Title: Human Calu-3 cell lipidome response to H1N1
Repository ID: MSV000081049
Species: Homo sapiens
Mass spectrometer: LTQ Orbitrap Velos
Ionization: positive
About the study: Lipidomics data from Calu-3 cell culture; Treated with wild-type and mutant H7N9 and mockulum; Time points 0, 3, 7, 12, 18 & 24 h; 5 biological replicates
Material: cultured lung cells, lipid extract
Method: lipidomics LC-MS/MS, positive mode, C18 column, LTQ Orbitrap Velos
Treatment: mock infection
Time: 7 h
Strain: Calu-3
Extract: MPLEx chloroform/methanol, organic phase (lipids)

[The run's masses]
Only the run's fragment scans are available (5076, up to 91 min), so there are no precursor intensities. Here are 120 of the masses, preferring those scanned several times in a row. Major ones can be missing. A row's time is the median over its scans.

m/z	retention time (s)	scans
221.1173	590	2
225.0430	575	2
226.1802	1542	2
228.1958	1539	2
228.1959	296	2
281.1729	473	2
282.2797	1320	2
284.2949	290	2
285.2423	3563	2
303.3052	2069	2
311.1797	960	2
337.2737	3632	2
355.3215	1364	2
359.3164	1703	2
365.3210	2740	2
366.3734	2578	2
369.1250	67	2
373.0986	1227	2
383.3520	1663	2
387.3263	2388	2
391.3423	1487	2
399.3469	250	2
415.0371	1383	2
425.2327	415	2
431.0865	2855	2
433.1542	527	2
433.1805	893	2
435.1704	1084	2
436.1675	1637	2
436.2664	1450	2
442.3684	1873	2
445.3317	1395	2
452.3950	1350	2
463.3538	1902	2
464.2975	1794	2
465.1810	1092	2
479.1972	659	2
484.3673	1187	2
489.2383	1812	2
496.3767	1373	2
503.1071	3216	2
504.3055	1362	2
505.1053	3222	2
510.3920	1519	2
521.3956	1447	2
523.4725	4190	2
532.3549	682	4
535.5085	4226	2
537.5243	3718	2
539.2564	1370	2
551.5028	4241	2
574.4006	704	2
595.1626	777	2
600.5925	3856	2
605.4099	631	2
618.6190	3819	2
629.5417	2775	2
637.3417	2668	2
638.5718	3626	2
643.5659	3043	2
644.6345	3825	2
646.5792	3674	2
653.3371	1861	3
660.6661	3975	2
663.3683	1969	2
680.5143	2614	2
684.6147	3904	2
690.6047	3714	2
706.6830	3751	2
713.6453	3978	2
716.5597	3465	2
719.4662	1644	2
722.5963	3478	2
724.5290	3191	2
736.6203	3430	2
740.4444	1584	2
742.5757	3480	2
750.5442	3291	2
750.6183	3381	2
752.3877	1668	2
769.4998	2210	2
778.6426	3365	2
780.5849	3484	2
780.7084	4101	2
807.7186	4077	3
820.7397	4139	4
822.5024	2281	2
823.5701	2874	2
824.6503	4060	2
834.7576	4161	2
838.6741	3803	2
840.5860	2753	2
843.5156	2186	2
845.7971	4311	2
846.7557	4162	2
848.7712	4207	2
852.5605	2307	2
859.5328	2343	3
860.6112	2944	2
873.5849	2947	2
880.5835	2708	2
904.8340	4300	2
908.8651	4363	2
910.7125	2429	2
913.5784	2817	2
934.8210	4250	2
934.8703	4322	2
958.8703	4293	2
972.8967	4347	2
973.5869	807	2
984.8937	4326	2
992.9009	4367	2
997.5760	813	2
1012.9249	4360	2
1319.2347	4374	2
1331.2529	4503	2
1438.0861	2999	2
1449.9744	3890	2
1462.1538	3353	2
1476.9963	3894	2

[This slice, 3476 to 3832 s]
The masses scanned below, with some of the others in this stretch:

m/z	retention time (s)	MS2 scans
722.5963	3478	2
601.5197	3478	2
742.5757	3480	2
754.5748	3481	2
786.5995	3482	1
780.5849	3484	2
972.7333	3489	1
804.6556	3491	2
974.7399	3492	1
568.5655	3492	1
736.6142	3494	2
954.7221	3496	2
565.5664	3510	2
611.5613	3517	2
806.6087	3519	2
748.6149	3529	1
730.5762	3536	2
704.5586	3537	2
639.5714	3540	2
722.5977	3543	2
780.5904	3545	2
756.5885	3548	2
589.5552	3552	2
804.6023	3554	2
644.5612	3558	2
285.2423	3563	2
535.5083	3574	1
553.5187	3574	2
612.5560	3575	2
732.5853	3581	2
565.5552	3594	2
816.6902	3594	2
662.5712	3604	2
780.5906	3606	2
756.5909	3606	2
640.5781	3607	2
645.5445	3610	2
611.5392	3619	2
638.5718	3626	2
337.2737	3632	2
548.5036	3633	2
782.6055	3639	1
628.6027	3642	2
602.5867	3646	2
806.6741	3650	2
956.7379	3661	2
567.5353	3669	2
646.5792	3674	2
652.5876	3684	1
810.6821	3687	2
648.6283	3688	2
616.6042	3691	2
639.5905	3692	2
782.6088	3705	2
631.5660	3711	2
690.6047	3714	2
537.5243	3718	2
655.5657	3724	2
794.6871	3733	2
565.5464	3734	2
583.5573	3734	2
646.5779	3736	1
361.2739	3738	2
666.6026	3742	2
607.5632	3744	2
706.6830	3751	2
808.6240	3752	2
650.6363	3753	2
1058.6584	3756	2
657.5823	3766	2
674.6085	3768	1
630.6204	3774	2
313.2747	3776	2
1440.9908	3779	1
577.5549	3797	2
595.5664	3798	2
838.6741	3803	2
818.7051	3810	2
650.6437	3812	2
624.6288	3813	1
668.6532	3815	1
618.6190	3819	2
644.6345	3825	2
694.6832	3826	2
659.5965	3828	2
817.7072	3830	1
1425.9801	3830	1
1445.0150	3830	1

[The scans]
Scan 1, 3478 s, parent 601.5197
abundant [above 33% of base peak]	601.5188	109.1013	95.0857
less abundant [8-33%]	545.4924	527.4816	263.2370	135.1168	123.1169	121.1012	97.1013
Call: Likely formula C39H70O5 ([M+H-H2O]+, ion C39H69O4+).
Peak assignments:
  95.0857: C7H11+
  97.1013: C7H13+
  109.1013: C8H13+
  121.1012: C9H13+
  123.1169: C9H15+
  135.1168: C10H15+
  263.2370: C18H31O+
  527.4816: C36H63O2+ loss of C3H6O2
  545.4924: C36H65O3+ loss of C3H4O
  601.5188: precursor

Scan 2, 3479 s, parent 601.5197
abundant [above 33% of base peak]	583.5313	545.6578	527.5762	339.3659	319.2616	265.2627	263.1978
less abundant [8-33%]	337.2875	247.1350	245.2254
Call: Ion formula probably C39H69O4+. A better scan would help confirm this.

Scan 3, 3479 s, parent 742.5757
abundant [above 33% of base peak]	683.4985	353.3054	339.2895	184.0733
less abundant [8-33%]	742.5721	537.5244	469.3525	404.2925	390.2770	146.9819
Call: Ion formula probably C42H81NO7P+.
Peak assignments:
  184.0733: C5H15NO4P+
  339.2895: C21H39O3+
  353.3054: C22H41O3+
  390.2770: C20H41NO4P+
  404.2925: C21H43NO4P+
  537.5244: C35H69O3+
  683.4985: C39H72O7P+ loss of C3H9N
  742.5721: precursor

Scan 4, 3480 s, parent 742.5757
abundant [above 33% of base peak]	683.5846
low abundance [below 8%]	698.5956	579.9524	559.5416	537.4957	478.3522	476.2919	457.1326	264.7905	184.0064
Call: Ion formula probably C42H81NO7P+.

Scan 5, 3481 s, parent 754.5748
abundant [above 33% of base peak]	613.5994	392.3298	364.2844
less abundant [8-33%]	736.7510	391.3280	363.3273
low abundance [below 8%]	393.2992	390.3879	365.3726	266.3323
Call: Ion formula probably C43H81NO7P+. Class: Glycerophospholipids.
Peak assignments:
  363.3273: C24H43O2+
  364.2844: C22H38NO3+
  393.2992: C24H41O4+

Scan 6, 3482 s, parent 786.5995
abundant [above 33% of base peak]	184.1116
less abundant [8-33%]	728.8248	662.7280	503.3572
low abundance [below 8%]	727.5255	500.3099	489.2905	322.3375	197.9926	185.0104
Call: Ion formula probably C44H85NO8P+. A better scan would help confirm this.
Peak assignments:
  184.1116: C13H14N+
  727.5255: C41H76O8P+ loss of C3H9N

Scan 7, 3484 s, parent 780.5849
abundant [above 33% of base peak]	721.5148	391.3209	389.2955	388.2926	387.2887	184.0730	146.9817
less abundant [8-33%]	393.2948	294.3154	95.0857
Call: Fragments with one fitting formula: 95.0857 C7H11+.

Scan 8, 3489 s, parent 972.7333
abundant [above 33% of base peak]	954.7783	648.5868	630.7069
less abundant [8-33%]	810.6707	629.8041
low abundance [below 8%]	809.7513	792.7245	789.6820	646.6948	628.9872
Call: Ion formula probably C54H102NO13+. A better scan would help confirm this. Some main peaks are unassigned, so the spectrum may be mixed.

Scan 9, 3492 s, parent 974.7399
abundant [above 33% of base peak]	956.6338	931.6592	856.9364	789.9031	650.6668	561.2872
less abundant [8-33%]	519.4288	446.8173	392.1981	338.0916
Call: Ion formula probably C54H102NO13+. The selected precursor is its M+2 isotope peak.

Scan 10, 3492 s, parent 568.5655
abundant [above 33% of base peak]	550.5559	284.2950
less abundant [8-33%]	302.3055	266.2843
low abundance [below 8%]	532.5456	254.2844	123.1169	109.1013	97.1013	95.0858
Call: C36H73NO3, seen as [M+H]+: Cer 36:0;O2. Sum composition; the individual chains are not resolved.
Peak assignments:
  95.0858: C7H11+
  97.1013: C7H13+
  109.1013: C8H13+
  123.1169: C9H15+
  254.2844: C17H36N+
  266.2843: C18H36N+
  284.2950: C18H38NO+
  302.3055: C18H40NO2+
  532.5456: C36H70NO+ loss of 2 H2O
  550.5559: C36H72NO2+ loss of H2O

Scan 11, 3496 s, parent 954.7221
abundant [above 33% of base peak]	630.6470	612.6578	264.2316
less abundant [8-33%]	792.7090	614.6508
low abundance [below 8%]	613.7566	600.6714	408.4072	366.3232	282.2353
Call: A weak lead: Hex2Cer 42:2;O2, C54H101NO13, [M+H-H2O]+. A better scan would help confirm this.
Peak assignments:
  264.2316: C17H30NO+
  792.7090: C49H94NO6+

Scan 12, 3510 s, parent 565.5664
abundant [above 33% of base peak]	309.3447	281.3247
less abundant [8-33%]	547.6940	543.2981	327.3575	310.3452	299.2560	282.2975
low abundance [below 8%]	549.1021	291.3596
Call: Composition C36H73N2O2+; not identified further. A better scan would help confirm this. Some main peaks are unassigned, so the spectrum may be mixed.

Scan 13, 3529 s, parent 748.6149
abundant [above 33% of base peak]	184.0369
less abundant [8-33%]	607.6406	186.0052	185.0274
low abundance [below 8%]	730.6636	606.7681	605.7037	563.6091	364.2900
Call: Tentative formulas, best first: C42H88NO5P2+, score 0.08.

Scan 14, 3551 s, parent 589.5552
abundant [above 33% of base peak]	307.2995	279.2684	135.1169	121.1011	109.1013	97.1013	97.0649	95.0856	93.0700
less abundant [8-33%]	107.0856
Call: Composition C39H73O3+; not identified further.
Peak assignments:
  93.0700: C7H9+
  95.0856: C7H11+
  97.0649: C6H9O+
  97.1013: C7H13+
  107.0856: C8H11+
  109.1013: C8H13+
  121.1011: C9H13+
  135.1169: C10H15+
  279.2684: C19H35O+
  307.2995: C21H39O+

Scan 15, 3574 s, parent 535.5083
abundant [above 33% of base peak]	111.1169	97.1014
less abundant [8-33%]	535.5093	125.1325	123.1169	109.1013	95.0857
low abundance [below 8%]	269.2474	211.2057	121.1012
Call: Ion formula probably C35H67O3+.
Peak assignments:
  95.0857: C7H11+
  97.1014: C7H13+
  109.1013: C8H13+
  111.1169: C8H15+
  121.1012: C9H13+
  123.1169: C9H15+
  125.1325: C9H17+
  211.2057: C14H27O+
  269.2474: C17H33O2+
  535.5093: precursor

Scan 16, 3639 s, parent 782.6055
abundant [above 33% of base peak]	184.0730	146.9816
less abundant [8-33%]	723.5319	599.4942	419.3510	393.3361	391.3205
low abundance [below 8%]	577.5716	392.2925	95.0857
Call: Composition C45H85NO7P+; not identified further. Class: Glycerophospholipids.
Peak assignments:
  95.0857: C7H11+
  184.0730: C5H15NO4P+
  391.3205: C25H43O3+
  392.2925: C20H43NO4P+
  393.3361: C25H45O3+
  419.3510: C27H47O3+
  577.5716: C42H73+
  723.5319: C42H76O7P+ loss of C3H9N

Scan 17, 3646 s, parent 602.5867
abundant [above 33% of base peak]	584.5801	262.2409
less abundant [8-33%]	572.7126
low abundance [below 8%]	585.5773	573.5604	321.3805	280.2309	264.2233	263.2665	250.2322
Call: Composition C40H76NO2+; not identified further. A better scan would help confirm this.

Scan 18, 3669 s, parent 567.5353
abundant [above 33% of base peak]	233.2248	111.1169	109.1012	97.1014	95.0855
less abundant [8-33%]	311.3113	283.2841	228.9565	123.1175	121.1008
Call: Composition C36H71O4+; not identified further.
Peak assignments:
  95.0855: C7H11+
  97.1014: C7H13+
  109.1012: C8H13+
  111.1169: C8H15+
  121.1008: C9H13+
  123.1175: C9H15+

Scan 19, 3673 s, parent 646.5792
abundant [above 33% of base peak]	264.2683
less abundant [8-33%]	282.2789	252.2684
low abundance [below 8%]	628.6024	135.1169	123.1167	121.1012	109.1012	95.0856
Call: Tentative formulas, best first: C41H76NO4+, score 0.53. If C41H76NO4+: fragment formulas: 282.2789 C18H36NO+, 264.2683 C18H34N+, 252.2684 C17H34N+.

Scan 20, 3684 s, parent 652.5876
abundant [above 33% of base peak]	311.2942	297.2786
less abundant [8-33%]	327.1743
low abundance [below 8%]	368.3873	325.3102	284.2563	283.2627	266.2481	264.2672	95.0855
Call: Formula C40H74O5 ([M+NH4]+), rings plus double bonds: 4. No structure assigned.
Peak assignments:
  283.2627: C18H35O2+
  297.2786: C19H37O2+
  311.2942: C20H39O2+
  325.3102: C21H41O2+

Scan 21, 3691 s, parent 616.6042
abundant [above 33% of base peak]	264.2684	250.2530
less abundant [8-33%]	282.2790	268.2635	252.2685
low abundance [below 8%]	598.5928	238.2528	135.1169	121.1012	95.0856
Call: Lipid: Cer 41:2;O2 (C41H79NO3, [M+H-H2O]+).
Peak assignments:
  238.2528: C16H32N+
  250.2530: C17H32N+
  252.2685: C17H34N+
  264.2684: C18H34N+
  268.2635: C17H34NO+
  282.2790: C18H36NO+

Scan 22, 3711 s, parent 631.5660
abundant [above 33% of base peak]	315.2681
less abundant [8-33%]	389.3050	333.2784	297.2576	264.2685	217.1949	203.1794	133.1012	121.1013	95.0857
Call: Composition C41H75O4+; not identified further.
Peak assignments:
  95.0857: C7H11+
  121.1013: C9H13+
  133.1012: C10H13+
  203.1794: C15H23+
  217.1949: C16H25+
  297.2576: C22H33+
  315.2681: C22H35O+
  333.2784: C22H37O2+
  389.3050: C25H41O3+

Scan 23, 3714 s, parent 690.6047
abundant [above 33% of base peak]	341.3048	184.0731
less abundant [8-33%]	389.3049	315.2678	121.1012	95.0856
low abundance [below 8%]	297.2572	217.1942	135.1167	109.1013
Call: diacylglycerol; DG 18:0_22:4; C43H76O5; [M+NH4]+.
Peak assignments:
  95.0856: C7H11+
  109.1013: C8H13+
  121.1012: C9H13+
  135.1167: C10H15+
  217.1942: C16H25+
  297.2572: C22H33+
  315.2678: C22H35O+
  341.3048: C21H41O3+
  389.3049: C25H41O3+

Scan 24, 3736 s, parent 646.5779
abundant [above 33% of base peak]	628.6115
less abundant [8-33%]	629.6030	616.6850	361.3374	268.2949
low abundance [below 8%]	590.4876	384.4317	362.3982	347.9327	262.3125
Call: Ion formula probably C41H76NO4+. Another ion of the same compound would help confirm this.

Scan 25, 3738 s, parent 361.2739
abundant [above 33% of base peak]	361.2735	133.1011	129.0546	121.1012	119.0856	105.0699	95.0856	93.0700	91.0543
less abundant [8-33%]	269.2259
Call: Composition C23H37O3+; not identified further.
Peak assignments:
  91.0543: C7H7+
  93.0700: C7H9+
  95.0856: C7H11+
  105.0699: C8H9+
  119.0856: C9H11+
  121.1012: C9H13+
  129.0546: C6H9O3+
  133.1011: C10H13+
  269.2259: C20H29+ loss of C3H8O3
  361.2735: precursor

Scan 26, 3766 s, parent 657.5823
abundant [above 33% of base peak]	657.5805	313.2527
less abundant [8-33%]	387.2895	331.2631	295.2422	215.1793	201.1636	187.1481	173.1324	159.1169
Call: Composition C43H77O4+; not identified further.
Peak assignments:
  159.1169: C12H15+
  173.1324: C13H17+
  187.1481: C14H19+
  201.1636: C15H21+
  215.1793: C16H23+
  295.2422: C22H31+
  313.2527: C22H33O+
  331.2631: C22H35O2+
  387.2895: C25H39O3+
  657.5805: precursor

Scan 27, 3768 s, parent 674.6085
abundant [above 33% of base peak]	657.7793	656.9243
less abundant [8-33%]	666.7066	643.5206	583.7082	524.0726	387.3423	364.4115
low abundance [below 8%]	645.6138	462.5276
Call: Ion formula probably C43H80NO4+. Another ion of the same compound would help confirm this.

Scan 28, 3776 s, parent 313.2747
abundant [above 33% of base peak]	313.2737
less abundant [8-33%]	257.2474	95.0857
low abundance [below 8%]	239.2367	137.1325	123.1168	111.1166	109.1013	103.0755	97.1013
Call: Probably MG 16:0, C19H38O4, as [M+H-H2O]+.
Peak assignments:
  95.0857: C7H11+
  97.1013: C7H13+
  103.0755: C5H11O2+
  109.1013: C8H13+
  111.1166: C8H15+
  123.1168: C9H15+
  137.1325: C10H17+
  239.2367: C16H31O+ loss of C3H6O2
  257.2474: C16H33O2+ loss of C3H4O
  313.2737: precursor

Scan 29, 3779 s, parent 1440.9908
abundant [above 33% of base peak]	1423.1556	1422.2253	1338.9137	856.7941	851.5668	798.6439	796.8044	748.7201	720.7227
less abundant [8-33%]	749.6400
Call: Ion formula probably C79H144NO17P2+. Some main peaks are unassigned, so the spectrum may be mixed.

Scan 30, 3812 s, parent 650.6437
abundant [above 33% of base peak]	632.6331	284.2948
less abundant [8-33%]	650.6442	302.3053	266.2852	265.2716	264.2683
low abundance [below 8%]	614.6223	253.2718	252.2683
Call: Composition C42H84NO3+; not identified further.
Peak assignments:
  252.2683: C17H34N+
  264.2683: C18H34N+
  266.2852: C18H36N+
  284.2948: C18H38NO+
  302.3053: C18H40NO2+
  614.6223: C42H80NO+ loss of 2 H2O
  632.6331: C42H82NO2+ loss of H2O
  650.6442: precursor

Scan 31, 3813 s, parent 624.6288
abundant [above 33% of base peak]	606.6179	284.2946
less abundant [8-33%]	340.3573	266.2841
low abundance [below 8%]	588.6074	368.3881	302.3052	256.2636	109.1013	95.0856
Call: C40H81NO3, seen as [M+H]+: Cer 40:0;O2.
Peak assignments:
  95.0856: C7H11+
  109.1013: C8H13+
  256.2636: C16H34NO+
  266.2841: C18H36N+
  284.2946: C18H38NO+
  302.3052: C18H40NO2+
  340.3573: C22H46NO+
  368.3881: C24H50NO+
  588.6074: C40H78NO+ loss of 2 H2O
  606.6179: C40H80NO2+ loss of H2O

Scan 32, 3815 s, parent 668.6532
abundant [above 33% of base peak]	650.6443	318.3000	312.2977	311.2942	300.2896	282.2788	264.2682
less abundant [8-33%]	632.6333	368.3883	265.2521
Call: Probably Cer 42:0;O3, C42H85NO4, as [M+H]+.
Peak assignments:
  264.2682: C18H34N+
  265.2521: C18H33O+
  282.2788: C18H36NO+
  300.2896: C18H38NO2+
  311.2942: C20H39O2+
  318.3000: C18H40NO3+
  368.3883: C24H50NO+
  632.6333: C42H82NO2+ loss of 2 H2O
  650.6443: C42H84NO3+ loss of H2O

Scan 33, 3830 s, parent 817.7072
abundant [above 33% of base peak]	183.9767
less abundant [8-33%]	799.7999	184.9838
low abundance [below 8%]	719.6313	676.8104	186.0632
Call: Ion formula probably C47H96N2O6P+. The selected precursor is its M+2 isotope peak.

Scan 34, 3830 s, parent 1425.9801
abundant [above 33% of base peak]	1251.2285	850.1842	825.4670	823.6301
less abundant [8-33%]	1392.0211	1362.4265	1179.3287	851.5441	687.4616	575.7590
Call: Ion formula probably C79H143O17P2+. Another ion of the same compound would help confirm this. Some main peaks are unassigned, so the spectrum may be mixed.

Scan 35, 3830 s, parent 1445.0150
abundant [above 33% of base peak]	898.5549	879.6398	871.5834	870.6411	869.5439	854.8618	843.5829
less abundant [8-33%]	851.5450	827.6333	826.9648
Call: Ion formula probably C79H146NO17P2+. The selected precursor is its M+2 isotope peak.

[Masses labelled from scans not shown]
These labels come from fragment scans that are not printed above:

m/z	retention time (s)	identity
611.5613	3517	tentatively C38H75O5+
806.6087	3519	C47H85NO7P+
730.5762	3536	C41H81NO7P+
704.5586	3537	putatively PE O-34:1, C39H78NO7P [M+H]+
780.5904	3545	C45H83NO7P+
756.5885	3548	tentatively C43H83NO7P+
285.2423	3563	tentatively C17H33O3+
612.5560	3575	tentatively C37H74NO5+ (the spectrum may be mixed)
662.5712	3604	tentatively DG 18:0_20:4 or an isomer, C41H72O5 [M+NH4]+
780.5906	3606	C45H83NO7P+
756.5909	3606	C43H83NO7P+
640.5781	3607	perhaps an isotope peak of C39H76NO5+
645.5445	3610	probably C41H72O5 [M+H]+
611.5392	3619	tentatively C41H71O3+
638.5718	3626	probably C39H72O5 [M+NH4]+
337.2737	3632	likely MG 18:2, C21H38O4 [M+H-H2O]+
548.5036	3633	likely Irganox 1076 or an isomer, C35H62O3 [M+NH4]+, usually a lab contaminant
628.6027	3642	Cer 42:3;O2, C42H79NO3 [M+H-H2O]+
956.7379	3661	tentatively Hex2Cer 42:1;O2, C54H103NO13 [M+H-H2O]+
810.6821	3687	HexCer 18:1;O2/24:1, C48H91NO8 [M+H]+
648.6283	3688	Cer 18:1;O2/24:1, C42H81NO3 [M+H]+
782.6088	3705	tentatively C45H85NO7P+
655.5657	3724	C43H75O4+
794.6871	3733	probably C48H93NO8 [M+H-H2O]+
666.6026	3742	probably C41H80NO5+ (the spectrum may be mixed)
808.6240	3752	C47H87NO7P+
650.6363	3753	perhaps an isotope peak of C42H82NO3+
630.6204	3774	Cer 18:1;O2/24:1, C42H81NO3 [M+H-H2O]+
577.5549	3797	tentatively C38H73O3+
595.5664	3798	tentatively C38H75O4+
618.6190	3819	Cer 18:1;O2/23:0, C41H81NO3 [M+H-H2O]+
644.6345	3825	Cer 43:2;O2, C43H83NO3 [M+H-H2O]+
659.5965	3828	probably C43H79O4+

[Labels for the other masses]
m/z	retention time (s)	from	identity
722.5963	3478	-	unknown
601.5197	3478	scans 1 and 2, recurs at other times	probably C39H70O5 [M+H-H2O]+ (perhaps background, or a peak's tail)
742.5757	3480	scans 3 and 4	tentatively C42H81NO7P+
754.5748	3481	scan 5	tentatively C43H81NO7P+
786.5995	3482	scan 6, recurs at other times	tentatively C44H85NO8P+ (perhaps background, or a peak's tail)
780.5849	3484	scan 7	unknown
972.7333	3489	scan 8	tentatively C54H102NO13+ (the spectrum may be mixed)
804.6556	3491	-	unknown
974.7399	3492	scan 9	perhaps an isotope peak of C54H102NO13+
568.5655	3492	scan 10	putatively Cer 36:0;O2, C36H73NO3 [M+H]+
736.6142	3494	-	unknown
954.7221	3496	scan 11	tentatively Hex2Cer 42:2;O2, C54H101NO13 [M+H-H2O]+
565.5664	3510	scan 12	probably C36H73N2O2+ (the spectrum may be mixed)
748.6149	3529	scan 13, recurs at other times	unknown (perhaps background, or a peak's tail)
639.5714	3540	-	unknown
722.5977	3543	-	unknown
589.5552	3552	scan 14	C39H73O3+
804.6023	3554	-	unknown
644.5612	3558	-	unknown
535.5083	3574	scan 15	tentatively C35H67O3+
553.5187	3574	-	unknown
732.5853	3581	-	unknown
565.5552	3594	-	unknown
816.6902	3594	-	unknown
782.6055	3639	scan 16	C45H85NO7P+
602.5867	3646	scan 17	probably C40H76NO2+
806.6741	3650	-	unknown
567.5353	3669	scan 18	C36H71O4+
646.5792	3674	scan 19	unknown
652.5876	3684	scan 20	probably C40H74O5 [M+NH4]+
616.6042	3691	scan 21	Cer 41:2;O2, C41H79NO3 [M+H-H2O]+
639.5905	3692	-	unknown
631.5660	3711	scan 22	C41H75O4+
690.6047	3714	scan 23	DG 18:0_22:4, C43H76O5 [M+NH4]+
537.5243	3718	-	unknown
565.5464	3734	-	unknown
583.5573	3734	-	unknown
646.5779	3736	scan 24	tentatively C41H76NO4+
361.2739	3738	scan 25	C23H37O3+
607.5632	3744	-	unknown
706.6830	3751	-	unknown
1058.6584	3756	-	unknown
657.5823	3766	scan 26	C43H77O4+
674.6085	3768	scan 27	tentatively C43H80NO4+
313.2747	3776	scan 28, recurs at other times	likely MG 16:0, C19H38O4 [M+H-H2O]+ (perhaps background, or a peak's tail)
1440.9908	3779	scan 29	tentatively C79H144NO17P2+ (the spectrum may be mixed)
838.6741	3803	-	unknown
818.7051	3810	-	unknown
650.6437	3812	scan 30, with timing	probably [M+H-H2O]+ of the molecule that gives 668.6532 (likely Cer 42:0;O3)
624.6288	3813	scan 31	putatively Cer 40:0;O2, C40H81NO3 [M+H]+
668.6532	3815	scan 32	likely Cer 42:0;O3, C42H85NO4 [M+H]+
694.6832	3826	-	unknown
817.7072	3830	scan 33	perhaps an isotope peak of C47H96N2O6P+
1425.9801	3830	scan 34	tentatively C79H143O17P2+ (the spectrum may be mixed)
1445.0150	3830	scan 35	perhaps an isotope peak of C79H146NO17P2+

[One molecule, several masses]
- At 3815 s, 2 masses probably come from one molecule, likely Cer 42:0;O3 (C42H85NO4): 668.6532 [M+H]+ and 650.6437 [M+H-H2O]+.